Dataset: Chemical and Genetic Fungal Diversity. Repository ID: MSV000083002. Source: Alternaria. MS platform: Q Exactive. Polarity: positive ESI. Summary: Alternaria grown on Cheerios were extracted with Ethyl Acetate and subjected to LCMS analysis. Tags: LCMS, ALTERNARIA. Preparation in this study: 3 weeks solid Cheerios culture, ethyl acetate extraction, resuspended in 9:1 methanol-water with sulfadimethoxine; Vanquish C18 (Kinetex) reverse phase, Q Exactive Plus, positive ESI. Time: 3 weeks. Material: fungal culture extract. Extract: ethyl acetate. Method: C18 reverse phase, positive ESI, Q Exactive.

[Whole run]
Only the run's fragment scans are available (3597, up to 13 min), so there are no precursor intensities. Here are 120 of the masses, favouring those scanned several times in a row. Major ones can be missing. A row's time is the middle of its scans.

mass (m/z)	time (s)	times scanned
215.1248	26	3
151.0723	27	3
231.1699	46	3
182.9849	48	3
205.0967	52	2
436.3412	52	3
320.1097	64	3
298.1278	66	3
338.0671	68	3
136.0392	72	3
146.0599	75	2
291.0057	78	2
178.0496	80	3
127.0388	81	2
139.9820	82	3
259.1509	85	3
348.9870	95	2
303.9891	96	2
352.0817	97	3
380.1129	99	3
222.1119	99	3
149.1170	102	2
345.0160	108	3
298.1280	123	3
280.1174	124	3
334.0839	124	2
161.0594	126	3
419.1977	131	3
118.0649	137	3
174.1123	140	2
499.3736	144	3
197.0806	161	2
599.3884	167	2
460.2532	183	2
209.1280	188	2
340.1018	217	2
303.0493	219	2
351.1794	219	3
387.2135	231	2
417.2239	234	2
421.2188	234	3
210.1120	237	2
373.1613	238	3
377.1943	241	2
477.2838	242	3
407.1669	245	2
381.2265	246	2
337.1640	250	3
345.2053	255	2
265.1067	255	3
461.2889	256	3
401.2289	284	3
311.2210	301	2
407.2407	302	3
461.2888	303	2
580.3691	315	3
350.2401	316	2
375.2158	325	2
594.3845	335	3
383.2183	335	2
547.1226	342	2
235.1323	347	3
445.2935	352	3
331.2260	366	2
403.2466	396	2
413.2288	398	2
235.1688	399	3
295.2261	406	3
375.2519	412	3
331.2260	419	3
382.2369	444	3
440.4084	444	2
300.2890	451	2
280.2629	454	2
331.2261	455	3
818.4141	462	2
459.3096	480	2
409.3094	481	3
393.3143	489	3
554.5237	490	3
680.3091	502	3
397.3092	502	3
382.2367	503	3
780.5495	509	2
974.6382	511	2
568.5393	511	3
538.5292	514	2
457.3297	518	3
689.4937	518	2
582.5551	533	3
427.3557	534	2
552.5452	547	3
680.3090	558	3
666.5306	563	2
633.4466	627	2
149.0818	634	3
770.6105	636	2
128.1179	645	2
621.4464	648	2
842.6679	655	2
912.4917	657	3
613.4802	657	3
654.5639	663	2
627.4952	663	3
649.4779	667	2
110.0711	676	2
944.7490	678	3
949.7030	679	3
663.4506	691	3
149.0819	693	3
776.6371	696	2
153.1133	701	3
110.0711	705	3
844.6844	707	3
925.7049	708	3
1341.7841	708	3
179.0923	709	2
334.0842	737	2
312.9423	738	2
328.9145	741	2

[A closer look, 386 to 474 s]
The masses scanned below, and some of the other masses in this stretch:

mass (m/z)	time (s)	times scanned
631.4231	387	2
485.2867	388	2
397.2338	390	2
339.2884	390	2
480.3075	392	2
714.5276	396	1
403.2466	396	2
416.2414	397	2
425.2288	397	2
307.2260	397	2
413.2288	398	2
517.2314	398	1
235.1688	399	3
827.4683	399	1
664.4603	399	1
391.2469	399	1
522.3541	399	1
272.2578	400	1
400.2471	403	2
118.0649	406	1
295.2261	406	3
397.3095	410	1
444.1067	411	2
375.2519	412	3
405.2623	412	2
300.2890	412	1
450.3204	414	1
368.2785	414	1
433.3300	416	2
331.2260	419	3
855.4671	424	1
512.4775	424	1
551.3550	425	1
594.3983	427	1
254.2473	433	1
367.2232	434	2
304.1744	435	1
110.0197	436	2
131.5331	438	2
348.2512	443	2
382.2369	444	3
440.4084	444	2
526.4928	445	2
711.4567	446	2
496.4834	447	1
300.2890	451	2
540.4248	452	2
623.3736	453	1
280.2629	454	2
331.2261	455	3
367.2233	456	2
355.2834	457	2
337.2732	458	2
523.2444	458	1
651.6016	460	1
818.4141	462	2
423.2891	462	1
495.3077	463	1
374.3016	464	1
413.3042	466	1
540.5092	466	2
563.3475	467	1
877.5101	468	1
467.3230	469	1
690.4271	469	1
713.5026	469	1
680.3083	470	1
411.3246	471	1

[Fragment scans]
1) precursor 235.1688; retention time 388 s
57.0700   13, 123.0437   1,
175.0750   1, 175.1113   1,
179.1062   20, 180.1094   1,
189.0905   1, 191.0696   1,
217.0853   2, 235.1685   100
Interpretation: Likely 3,5-Ditert-butyl-4-hydroxybenzaldehyde, CC(C)(C)c1cc(C=O)cc(C(C)(C)C)c1O (C15H22O2, [M+H]+). Estimated probability 0.87.
Possible structures for C15H22O2 [M+H]+ (probability):
- 3,5-Ditert-butyl-4-hydroxybenzaldehyde, CC(C)(C)c1cc(C=O)cc(C(C)(C)C)c1O 87%
- 3,5-Di-tert-butylsalicylaldehyde, CC(C)(C)c1cc(C=O)c(O)c(C(C)(C)C)c1 6%
- none of these 7%
Assigned peaks:
- 57.0700 C4H9+ (*C(C)(C)C)
- 123.0437 C7H7O2+
- 179.1062 C11H15O2+ (*c1cc(C=O)cc(C(C)(C)C)c1O)
- 235.1685 C15H23O2+ precursor

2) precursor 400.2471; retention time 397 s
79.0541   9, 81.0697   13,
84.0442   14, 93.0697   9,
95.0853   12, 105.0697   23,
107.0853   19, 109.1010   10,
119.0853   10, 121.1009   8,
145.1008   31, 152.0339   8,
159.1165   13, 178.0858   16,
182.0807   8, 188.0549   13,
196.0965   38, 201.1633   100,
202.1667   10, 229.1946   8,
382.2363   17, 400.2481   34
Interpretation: Altersetin, C24H33NO4, [M+H]+, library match (level 2). SMILES CC1CCC2C(C=CC(C=CC=CC)C2(C)C(O)=C2C(=O)C(C(C)O)N=C2O)C1 The isomer CC=CC=CC1C=CC2CC(C)CCC2C1(C)C(=O)c1c(O)[nH]c(C(C)O)c1O fits about as well.
Assigned peaks:
- 79.0541 C6H7+
- 81.0697 C6H9+
- 84.0442 C4H6NO+
- 93.0697 C7H9+
- 95.0853 C7H11+
- 105.0697 C8H9+
- 107.0853 C8H11+
- 109.1010 C8H13+
- 119.0853 C9H11+
- 145.1008 C11H13+
- 152.0339 C7H6NO3+
- 159.1165 C12H15+
- 178.0858 C10H12NO2+
- 182.0807 C9H12NO3+
- 196.0965 C10H14NO3+
- 201.1633 C15H21+
- 382.2363 C24H32NO3+ loss of H2O
- 400.2481 C24H34NO4+ precursor

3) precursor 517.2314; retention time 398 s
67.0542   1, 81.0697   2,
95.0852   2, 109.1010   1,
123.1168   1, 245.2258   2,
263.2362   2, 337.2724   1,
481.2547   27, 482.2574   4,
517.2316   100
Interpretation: C27H39ClNaO6+; most likely C27H39ClO6 as [M+Na]+. No structure assigned. Estimated probability 0.81.
Assigned peaks:
- 67.0542 C5H7+
- 81.0697 C6H9+
- 95.0852 C7H11+
- 109.1010 C8H13+
- 245.2258 C18H29+
- 263.2362 C18H31O+
- 481.2547 C27H38NaO6+ loss of HCl
- 517.2316 C27H39ClNaO6+ precursor

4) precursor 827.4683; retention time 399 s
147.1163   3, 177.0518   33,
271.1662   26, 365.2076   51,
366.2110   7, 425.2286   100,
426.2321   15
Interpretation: The ion is C48H68NaO10+. Estimated probability 0.95.
Assigned peaks:
- 177.0518 C8H10NaO3+
- 271.1662 C16H24NaO2+
- 365.2076 C22H30NaO3+
- 425.2286 C24H34NaO5+

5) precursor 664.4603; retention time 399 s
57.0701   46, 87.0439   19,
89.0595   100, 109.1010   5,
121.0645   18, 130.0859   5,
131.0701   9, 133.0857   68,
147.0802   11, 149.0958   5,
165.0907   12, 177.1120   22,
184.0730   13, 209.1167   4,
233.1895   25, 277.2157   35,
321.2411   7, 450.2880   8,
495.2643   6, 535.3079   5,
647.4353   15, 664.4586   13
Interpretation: The ion is C34H66NO11+. Estimated probability 1.00.
Assigned peaks:
- 57.0701 C4H9+
- 87.0439 C4H7O2+
- 89.0595 C4H9O2+
- 109.1010 C8H13+
- 121.0645 C8H9O+
- 131.0701 C6H11O3+
- 133.0857 C6H13O3+
- 147.0802 C10H11O+
- 149.0958 C10H13O+
- 165.0907 C10H13O2+
- 177.1120 C8H17O4+
- 209.1167 C12H17O3+
- 233.1895 C16H25O+
- 277.2157 C18H29O2+
- 321.2411 C20H33O3+
- 647.4353 C34H63O11+ loss of NH3
- 664.4586 C34H66NO11+ precursor

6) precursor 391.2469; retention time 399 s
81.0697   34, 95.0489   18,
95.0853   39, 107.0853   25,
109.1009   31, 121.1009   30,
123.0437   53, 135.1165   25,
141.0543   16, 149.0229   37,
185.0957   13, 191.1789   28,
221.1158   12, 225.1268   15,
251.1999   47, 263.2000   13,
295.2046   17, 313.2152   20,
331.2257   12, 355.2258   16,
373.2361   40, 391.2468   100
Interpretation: The ion is C23H35O5+. Estimated probability 1.00.
Assigned peaks:
- 81.0697 C6H9+
- 95.0489 C6H7O+
- 95.0853 C7H11+
- 107.0853 C8H11+
- 109.1009 C8H13+
- 123.0437 C7H7O2+
- 135.1165 C10H15+
- 141.0543 C7H9O3+
- 149.0229 C8H5O3+
- 185.0957 C13H13O+
- 191.1789 C14H23+
- 221.1158 C13H17O3+
- 251.1999 C16H27O2+
- 263.2000 C17H27O2+
- 295.2046 C21H27O+
- 313.2152 C21H29O2+ loss of C2H6O3
- 331.2257 C21H31O3+ loss of C2H4O2
- 355.2258 C23H31O3+ loss of 2 H2O
- 373.2361 C23H33O4+ loss of H2O
- 391.2468 C23H35O5+ precursor

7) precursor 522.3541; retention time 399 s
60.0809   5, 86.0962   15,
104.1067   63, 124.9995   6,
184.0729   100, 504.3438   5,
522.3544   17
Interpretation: lysophosphatidylcholine; LPC 18:1; C26H52NO7P; [M+H]+.
Assigned peaks:
- 60.0809 C3H10N+
- 86.0962 C5H12N+
- 104.1067 C5H14NO+
- 124.9995 C2H6O4P+
- 184.0729 C5H15NO4P+
- 504.3438 C26H51NO6P+ loss of H2O
- 522.3544 C26H53NO7P+ precursor

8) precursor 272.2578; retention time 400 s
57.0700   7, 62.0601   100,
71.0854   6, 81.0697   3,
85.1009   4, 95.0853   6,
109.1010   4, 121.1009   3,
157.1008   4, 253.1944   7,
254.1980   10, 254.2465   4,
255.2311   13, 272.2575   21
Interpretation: N-acylethanolamine; NAE 14:0; C16H33NO2; [M+H]+. Branching and the place of the chain on the backbone are not determined.
Assigned peaks:
- 57.0700 C4H9+
- 62.0601 C2H8NO+
- 71.0854 C5H11+
- 95.0853 C7H11+
- 255.2311 C16H31O2+ loss of NH3
- 272.2575 C16H34NO2+ precursor

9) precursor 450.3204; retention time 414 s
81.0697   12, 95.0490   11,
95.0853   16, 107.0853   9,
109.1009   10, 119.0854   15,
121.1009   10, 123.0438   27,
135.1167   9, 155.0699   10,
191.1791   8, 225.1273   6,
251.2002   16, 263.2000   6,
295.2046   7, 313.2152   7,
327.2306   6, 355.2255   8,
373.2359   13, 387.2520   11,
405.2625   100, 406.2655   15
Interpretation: C26H44NO5+; most likely C26H40O5 as [M+NH4]+. No structure assigned. Estimated probability 0.95.
Assigned peaks:
- 81.0697 C6H9+
- 95.0490 C6H7O+
- 95.0853 C7H11+
- 107.0853 C8H11+
- 109.1009 C8H13+
- 119.0854 C9H11+
- 123.0438 C7H7O2+
- 135.1167 C10H15+
- 155.0699 C8H11O3+
- 191.1791 C14H23+
- 225.1273 C16H17O+
- 251.2002 C16H27O2+
- 263.2000 C17H27O2+
- 355.2255 C23H31O3+
- 373.2359 C23H33O4+
- 387.2520 C24H35O4+
- 405.2625 C24H37O5+ loss of C2H7N

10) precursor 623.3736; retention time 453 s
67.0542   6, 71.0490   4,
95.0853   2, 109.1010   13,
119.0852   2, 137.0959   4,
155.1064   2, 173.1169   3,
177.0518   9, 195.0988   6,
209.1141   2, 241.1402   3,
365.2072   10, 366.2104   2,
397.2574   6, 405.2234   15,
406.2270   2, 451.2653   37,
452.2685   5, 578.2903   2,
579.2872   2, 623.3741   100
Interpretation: C32H56NaO10+; most likely C32H56O10 as [M+Na]+. No structure assigned. Estimated probability 0.94.
Assigned peaks:
- 67.0542 C5H7+
- 71.0490 C4H7O+
- 95.0853 C7H11+
- 109.1010 C8H13+
- 119.0852 C9H11+
- 137.0959 C9H13O+
- 155.1064 C9H15O2+
- 173.1169 C9H17O3+
- 177.0518 C8H10NaO3+
- 195.0988 C9H16NaO3+
- 209.1141 C10H18NaO3+
- 241.1402 C11H22NaO4+
- 397.2574 C22H37O6+
- 405.2234 C21H34NaO6+
- 451.2653 C23H40NaO7+
- 623.3741 C32H56NaO10+ precursor

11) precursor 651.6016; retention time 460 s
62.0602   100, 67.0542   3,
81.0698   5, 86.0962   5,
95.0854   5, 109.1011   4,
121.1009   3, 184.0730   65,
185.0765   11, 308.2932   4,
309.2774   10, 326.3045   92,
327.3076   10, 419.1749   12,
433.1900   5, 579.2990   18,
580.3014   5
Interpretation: Possibly a dimer of the ion at 326.3045. By mass alone: 86.0962 C5H12N+, 62.0602 C2H8NO+.

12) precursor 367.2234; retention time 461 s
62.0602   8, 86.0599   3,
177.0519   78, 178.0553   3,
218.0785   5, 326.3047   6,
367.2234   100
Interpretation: Tentative composition C22H32NaO3+. Estimated probability 0.81.
Possible structures for C22H32O3 [M+Na]+ (probability):
- Tricycloalternarene 4a, COC1CCC(=O)C2=C1OC1(C)CC=C(C(C)CCC=C(C)C)C1C2 19%
- Tricycloalternarene 4b, COC1CCC2=C(CC3C(C(C)CCC=C(C)C)=CCC3(C)O2)C1=O 16%
- none of these 65%
Assigned peaks:
- 177.0519 C8H10NaO3+
- 367.2234 C22H32NaO3+ precursor

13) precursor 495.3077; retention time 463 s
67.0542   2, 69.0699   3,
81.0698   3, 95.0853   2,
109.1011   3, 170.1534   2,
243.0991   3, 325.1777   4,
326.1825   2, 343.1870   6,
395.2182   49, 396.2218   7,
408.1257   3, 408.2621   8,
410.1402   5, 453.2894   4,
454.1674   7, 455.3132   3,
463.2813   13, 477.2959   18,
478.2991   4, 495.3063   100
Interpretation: Tentative composition C29H44NaO5+. Estimated probability 0.56.
Assigned peaks:
- 67.0542 C5H7+
- 69.0699 C5H9+
- 81.0698 C6H9+
- 95.0853 C7H11+
- 109.1011 C8H13+
- 243.0991 C13H16NaO3+
- 325.1777 C19H26NaO3+
- 343.1870 C19H28NaO4+
- 395.2182 C23H32NaO4+
- 408.2621 C25H37NaO3+•
- 463.2813 C28H40NaO4+ loss of CH4O
- 477.2959 C29H42NaO4+ loss of H2O
- 495.3063 C29H44NaO5+ precursor

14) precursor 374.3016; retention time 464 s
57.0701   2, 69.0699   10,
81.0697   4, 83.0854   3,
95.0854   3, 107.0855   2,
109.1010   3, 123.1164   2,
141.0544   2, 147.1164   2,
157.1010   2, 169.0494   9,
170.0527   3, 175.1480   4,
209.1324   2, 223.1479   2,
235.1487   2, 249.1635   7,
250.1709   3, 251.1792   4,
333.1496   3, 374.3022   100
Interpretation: The ion is C22H41NNaO2+. This ion alone may not settle the call. Estimated probability 0.98.
Assigned peaks:
- 57.0701 C4H9+
- 69.0699 C5H9+
- 81.0697 C6H9+
- 83.0854 C6H11+
- 95.0854 C7H11+
- 107.0855 C8H11+
- 109.1010 C8H13+
- 123.1164 C9H15+
- 147.1164 C11H15+
- 157.1010 C12H13+
- 175.1480 C13H19+
- 374.3022 C22H41NNaO2+ precursor

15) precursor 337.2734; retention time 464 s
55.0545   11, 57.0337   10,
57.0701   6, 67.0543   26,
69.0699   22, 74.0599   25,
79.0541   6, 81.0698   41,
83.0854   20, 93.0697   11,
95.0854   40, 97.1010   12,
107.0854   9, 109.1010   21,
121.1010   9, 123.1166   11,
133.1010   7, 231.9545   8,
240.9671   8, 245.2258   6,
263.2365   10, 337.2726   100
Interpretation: Tentatively the lipid MG 18:2 (C21H38O4, [M+H-H2O]+). Estimated probability 0.69.
Assigned peaks:
- 55.0545 C4H7+
- 57.0337 C3H5O+
- 57.0701 C4H9+
- 67.0543 C5H7+
- 69.0699 C5H9+
- 79.0541 C6H7+
- 81.0698 C6H9+
- 83.0854 C6H11+
- 93.0697 C7H9+
- 95.0854 C7H11+
- 97.1010 C7H13+
- 107.0854 C8H11+
- 109.1010 C8H13+
- 123.1166 C9H15+
- 133.1010 C10H13+
- 245.2258 C18H29+ loss of C3H8O3
- 263.2365 C18H31O+ loss of C3H6O2
- 337.2726 C21H37O3+ precursor

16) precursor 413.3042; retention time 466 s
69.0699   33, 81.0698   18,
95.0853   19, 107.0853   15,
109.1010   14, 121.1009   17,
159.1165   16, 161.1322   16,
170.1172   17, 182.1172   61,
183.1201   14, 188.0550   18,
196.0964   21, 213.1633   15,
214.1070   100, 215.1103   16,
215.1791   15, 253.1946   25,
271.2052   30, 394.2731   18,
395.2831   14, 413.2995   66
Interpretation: By mass alone: 170.1172 C9H16NO2+, 161.1322 C12H17+, 159.1165 C12H15+, 109.1010 C8H13+, 107.0853 C8H11+, 95.0853 C7H11+, 81.0698 C6H9+, 69.0699 C5H9+.

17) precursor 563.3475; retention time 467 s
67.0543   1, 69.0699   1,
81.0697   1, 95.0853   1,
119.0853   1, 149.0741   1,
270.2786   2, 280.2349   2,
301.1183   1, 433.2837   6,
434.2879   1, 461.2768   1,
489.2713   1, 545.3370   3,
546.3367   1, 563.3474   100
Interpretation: C29H52N2NaO5S+; most likely C29H52N2O5S as [M+Na]+. No structure assigned. Estimated probability 0.88.
Possible structures for C29H52N2O5S [M+Na]+ (probability):
- CCCCCC=CCC=CCCCCCCCC(=O)SCCNC(=O)CCNC(=O)C(O)C(C)(C)CO (in silico) 21%
- none of these 79%
Assigned peaks:
- 67.0543 C5H7+
- 69.0699 C5H9+
- 81.0697 C6H9+
- 95.0853 C7H11+
- 119.0853 C9H11+
- 149.0741 C5H13N2OS+
- 270.2786 C17H36NO+
- 433.2837 C23H42N2NaO2S+
- 545.3370 C29H50N2NaO4S+ loss of H2O
- 563.3474 C29H52N2NaO5S+ precursor

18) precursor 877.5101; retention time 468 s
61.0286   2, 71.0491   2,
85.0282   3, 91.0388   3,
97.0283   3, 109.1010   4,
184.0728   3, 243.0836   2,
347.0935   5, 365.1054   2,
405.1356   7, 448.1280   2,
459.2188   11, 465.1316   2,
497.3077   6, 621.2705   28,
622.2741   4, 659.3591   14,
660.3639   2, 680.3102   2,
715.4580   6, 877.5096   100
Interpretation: Mass differences fit C6H10O5 to 715.4580. By mass alone: 109.1010 C8H13+, 97.0283 C5H5O2+, 91.0388 C3H7O3+, 85.0282 C4H5O2+, 71.0491 C4H7O+, 61.0286 C2H5O2+.

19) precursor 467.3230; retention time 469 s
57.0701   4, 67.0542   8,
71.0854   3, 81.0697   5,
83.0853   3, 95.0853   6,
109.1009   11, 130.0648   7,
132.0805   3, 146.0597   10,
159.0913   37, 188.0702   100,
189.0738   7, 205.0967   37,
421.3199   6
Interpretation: By mass alone: 159.0913 C10H11N2+, 130.0648 C9H8N+, 109.1009 C8H13+, 95.0853 C7H11+, 67.0542 C5H7+. Possible markers: 159.0913 (tryptophan immonium).

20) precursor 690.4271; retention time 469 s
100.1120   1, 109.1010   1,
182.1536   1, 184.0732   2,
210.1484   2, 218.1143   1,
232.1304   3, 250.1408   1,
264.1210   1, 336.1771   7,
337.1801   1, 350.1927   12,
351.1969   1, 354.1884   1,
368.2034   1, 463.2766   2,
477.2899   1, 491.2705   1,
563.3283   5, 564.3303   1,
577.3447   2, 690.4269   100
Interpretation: C35H61N3NaO9+; most likely C35H61N3O9 as [M+Na]+. No structure assigned. Estimated probability 0.91. Likely class: Peptidomimetics.
Assigned peaks:
- 100.1120 C6H14N+
- 109.1010 C8H13+
- 182.1536 C11H20NO+
- 210.1484 C12H20NO2+
- 218.1143 C11H17NNaO2+
- 232.1304 C12H19NNaO2+
- 250.1408 C12H21NNaO3+
- 264.1210 C12H19NNaO4+
- 336.1771 C16H27NNaO5+
- 350.1927 C17H29NNaO5+
- 354.1884 C16H29NNaO6+
- 368.2034 C17H31NNaO6+
- 463.2766 C23H40N2NaO6+
- 491.2705 C24H40N2NaO7+
- 563.3283 C28H48N2NaO8+
- 577.3447 C29H50N2NaO8+
- 690.4269 C35H61N3NaO9+ precursor

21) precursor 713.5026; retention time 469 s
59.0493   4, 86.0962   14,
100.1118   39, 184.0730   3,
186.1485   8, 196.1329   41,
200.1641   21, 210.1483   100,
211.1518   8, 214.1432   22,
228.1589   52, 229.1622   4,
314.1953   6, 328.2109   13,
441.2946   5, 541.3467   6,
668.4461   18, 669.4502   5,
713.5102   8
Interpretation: Mass differences fit C2H7N to 668.4461. By mass alone: 100.1118 C6H14N+, 86.0962 C5H12N+.

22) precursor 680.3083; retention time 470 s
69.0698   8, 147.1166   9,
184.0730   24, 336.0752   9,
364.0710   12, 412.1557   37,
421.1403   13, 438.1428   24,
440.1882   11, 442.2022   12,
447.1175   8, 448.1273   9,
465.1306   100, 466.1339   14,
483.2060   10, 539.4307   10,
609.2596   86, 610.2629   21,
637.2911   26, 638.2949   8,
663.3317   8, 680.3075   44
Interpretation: By mass alone: 147.1166 C11H15+, 69.0698 C5H9+.

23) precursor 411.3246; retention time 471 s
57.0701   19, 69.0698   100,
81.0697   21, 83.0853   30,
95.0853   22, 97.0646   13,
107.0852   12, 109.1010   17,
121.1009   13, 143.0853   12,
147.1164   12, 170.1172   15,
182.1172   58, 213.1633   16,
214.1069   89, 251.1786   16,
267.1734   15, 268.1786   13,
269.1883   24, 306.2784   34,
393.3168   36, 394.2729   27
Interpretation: The ion is C28H43O2+. This scan alone may not settle the call. Estimated probability 0.92.
Assigned peaks:
- 57.0701 C4H9+
- 69.0698 C5H9+
- 81.0697 C6H9+
- 83.0853 C6H11+
- 95.0853 C7H11+
- 97.0646 C6H9O+
- 107.0852 C8H11+
- 109.1010 C8H13+
- 143.0853 C11H11+
- 147.1164 C11H15+
- 213.1633 C16H21+
- 251.1786 C19H23+
- 267.1734 C19H23O+

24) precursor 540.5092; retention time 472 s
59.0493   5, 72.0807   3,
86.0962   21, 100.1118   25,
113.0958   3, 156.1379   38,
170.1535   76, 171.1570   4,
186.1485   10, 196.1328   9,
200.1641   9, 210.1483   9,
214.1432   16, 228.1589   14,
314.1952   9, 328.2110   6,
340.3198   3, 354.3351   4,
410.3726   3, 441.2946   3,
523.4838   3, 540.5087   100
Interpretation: Formula candidates: C32H66N3O3+ 0.87. If right, neutral C32H65N3O3, [M+H]+. Assuming C32H66N3O3+: assigned product ions: 354.3351 C22H44NO2+, 228.1589 C12H22NO3+, 214.1432 C11H20NO3+, 210.1483 C12H20NO2+, 200.1641 C11H22NO2+, 196.1328 C11H18NO2+, 186.1485 C10H20NO2+, 170.1535 C10H20NO+, 156.1379 C9H18NO+, 113.0958 C7H13O+, 100.1118 C6H14N+, 86.0962 C5H12N+, 59.0493 C3H7O+.

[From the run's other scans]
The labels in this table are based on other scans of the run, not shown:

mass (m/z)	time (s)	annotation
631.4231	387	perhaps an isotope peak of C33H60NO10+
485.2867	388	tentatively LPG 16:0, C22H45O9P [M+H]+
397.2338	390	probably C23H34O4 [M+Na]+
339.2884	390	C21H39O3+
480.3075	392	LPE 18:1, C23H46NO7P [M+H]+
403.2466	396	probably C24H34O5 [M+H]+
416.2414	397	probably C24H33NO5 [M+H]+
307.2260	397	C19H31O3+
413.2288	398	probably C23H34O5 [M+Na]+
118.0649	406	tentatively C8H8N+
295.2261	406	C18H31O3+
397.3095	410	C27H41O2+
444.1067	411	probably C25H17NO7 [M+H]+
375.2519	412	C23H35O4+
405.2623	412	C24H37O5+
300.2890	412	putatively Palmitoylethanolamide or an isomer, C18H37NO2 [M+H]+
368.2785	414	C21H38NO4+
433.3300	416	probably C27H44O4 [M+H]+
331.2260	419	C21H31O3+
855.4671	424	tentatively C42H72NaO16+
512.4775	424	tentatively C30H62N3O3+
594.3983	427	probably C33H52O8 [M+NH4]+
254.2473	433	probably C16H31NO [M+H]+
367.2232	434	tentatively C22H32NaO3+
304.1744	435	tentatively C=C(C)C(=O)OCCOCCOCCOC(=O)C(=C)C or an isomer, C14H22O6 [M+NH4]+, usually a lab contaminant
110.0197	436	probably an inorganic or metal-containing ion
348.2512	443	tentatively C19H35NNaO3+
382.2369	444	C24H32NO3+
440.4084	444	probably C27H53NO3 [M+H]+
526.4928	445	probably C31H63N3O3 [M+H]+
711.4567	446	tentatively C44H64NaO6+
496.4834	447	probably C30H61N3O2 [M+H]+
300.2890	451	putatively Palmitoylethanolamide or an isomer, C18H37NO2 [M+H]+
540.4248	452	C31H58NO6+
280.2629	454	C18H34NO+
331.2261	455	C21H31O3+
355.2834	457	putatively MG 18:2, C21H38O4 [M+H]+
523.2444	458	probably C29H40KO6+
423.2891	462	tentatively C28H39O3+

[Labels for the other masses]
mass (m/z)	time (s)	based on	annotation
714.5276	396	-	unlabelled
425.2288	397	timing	probably [M+Na]+ of the molecule that gives 403.2466 (C24H34O5)
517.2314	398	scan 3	probably C27H39ClO6 [M+Na]+
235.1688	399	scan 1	likely 3,5-Ditert-butyl-4-hydroxybenzaldehyde, C15H22O2 [M+H]+, usually a lab contaminant
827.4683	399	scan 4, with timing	probably [2M+Na]+ of the molecule that gives 403.2466 (C24H34O5)
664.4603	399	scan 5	C34H66NO11+
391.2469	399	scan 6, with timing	probably [M+H]+ of the molecule that gives 413.2288 (C23H34O5)
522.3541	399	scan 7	LPC 18:1, C26H52NO7P [M+H]+
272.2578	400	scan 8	NAE 14:0, C16H33NO2 [M+H]+
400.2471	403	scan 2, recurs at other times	putatively Altersetin or an isomer, C24H33NO4 [M+H]+ (perhaps background, or a peak's tail)
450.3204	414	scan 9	probably C26H40O5 [M+NH4]+
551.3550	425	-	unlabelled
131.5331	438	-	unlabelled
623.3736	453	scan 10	probably C32H56O10 [M+Na]+
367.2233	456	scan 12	tentatively C22H32NaO3+
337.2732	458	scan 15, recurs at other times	tentatively MG 18:2, C21H38O4 [M+H-H2O]+ (perhaps background, or a peak's tail)
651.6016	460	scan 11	unlabelled
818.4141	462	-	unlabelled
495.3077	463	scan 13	tentatively C29H44NaO5+
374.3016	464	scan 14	probably C22H41NNaO2+
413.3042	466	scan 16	unlabelled
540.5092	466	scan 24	unlabelled
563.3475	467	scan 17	probably C29H52N2O5S [M+Na]+
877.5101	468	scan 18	unlabelled
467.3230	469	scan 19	unlabelled
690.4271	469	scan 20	probably C35H61N3O9 [M+Na]+
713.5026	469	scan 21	unlabelled
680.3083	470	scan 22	unlabelled
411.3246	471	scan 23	probably C28H43O2+

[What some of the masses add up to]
- At 396 s, 3 masses probably come from one molecule, C24H34O5: 403.2466 [M+H]+, 425.2288 [M+Na]+ and 827.4683 [2M+Na]+.
- At 398 s, 2 masses probably come from one molecule, C23H34O5: 413.2288 [M+Na]+ and 391.2469 [M+H]+.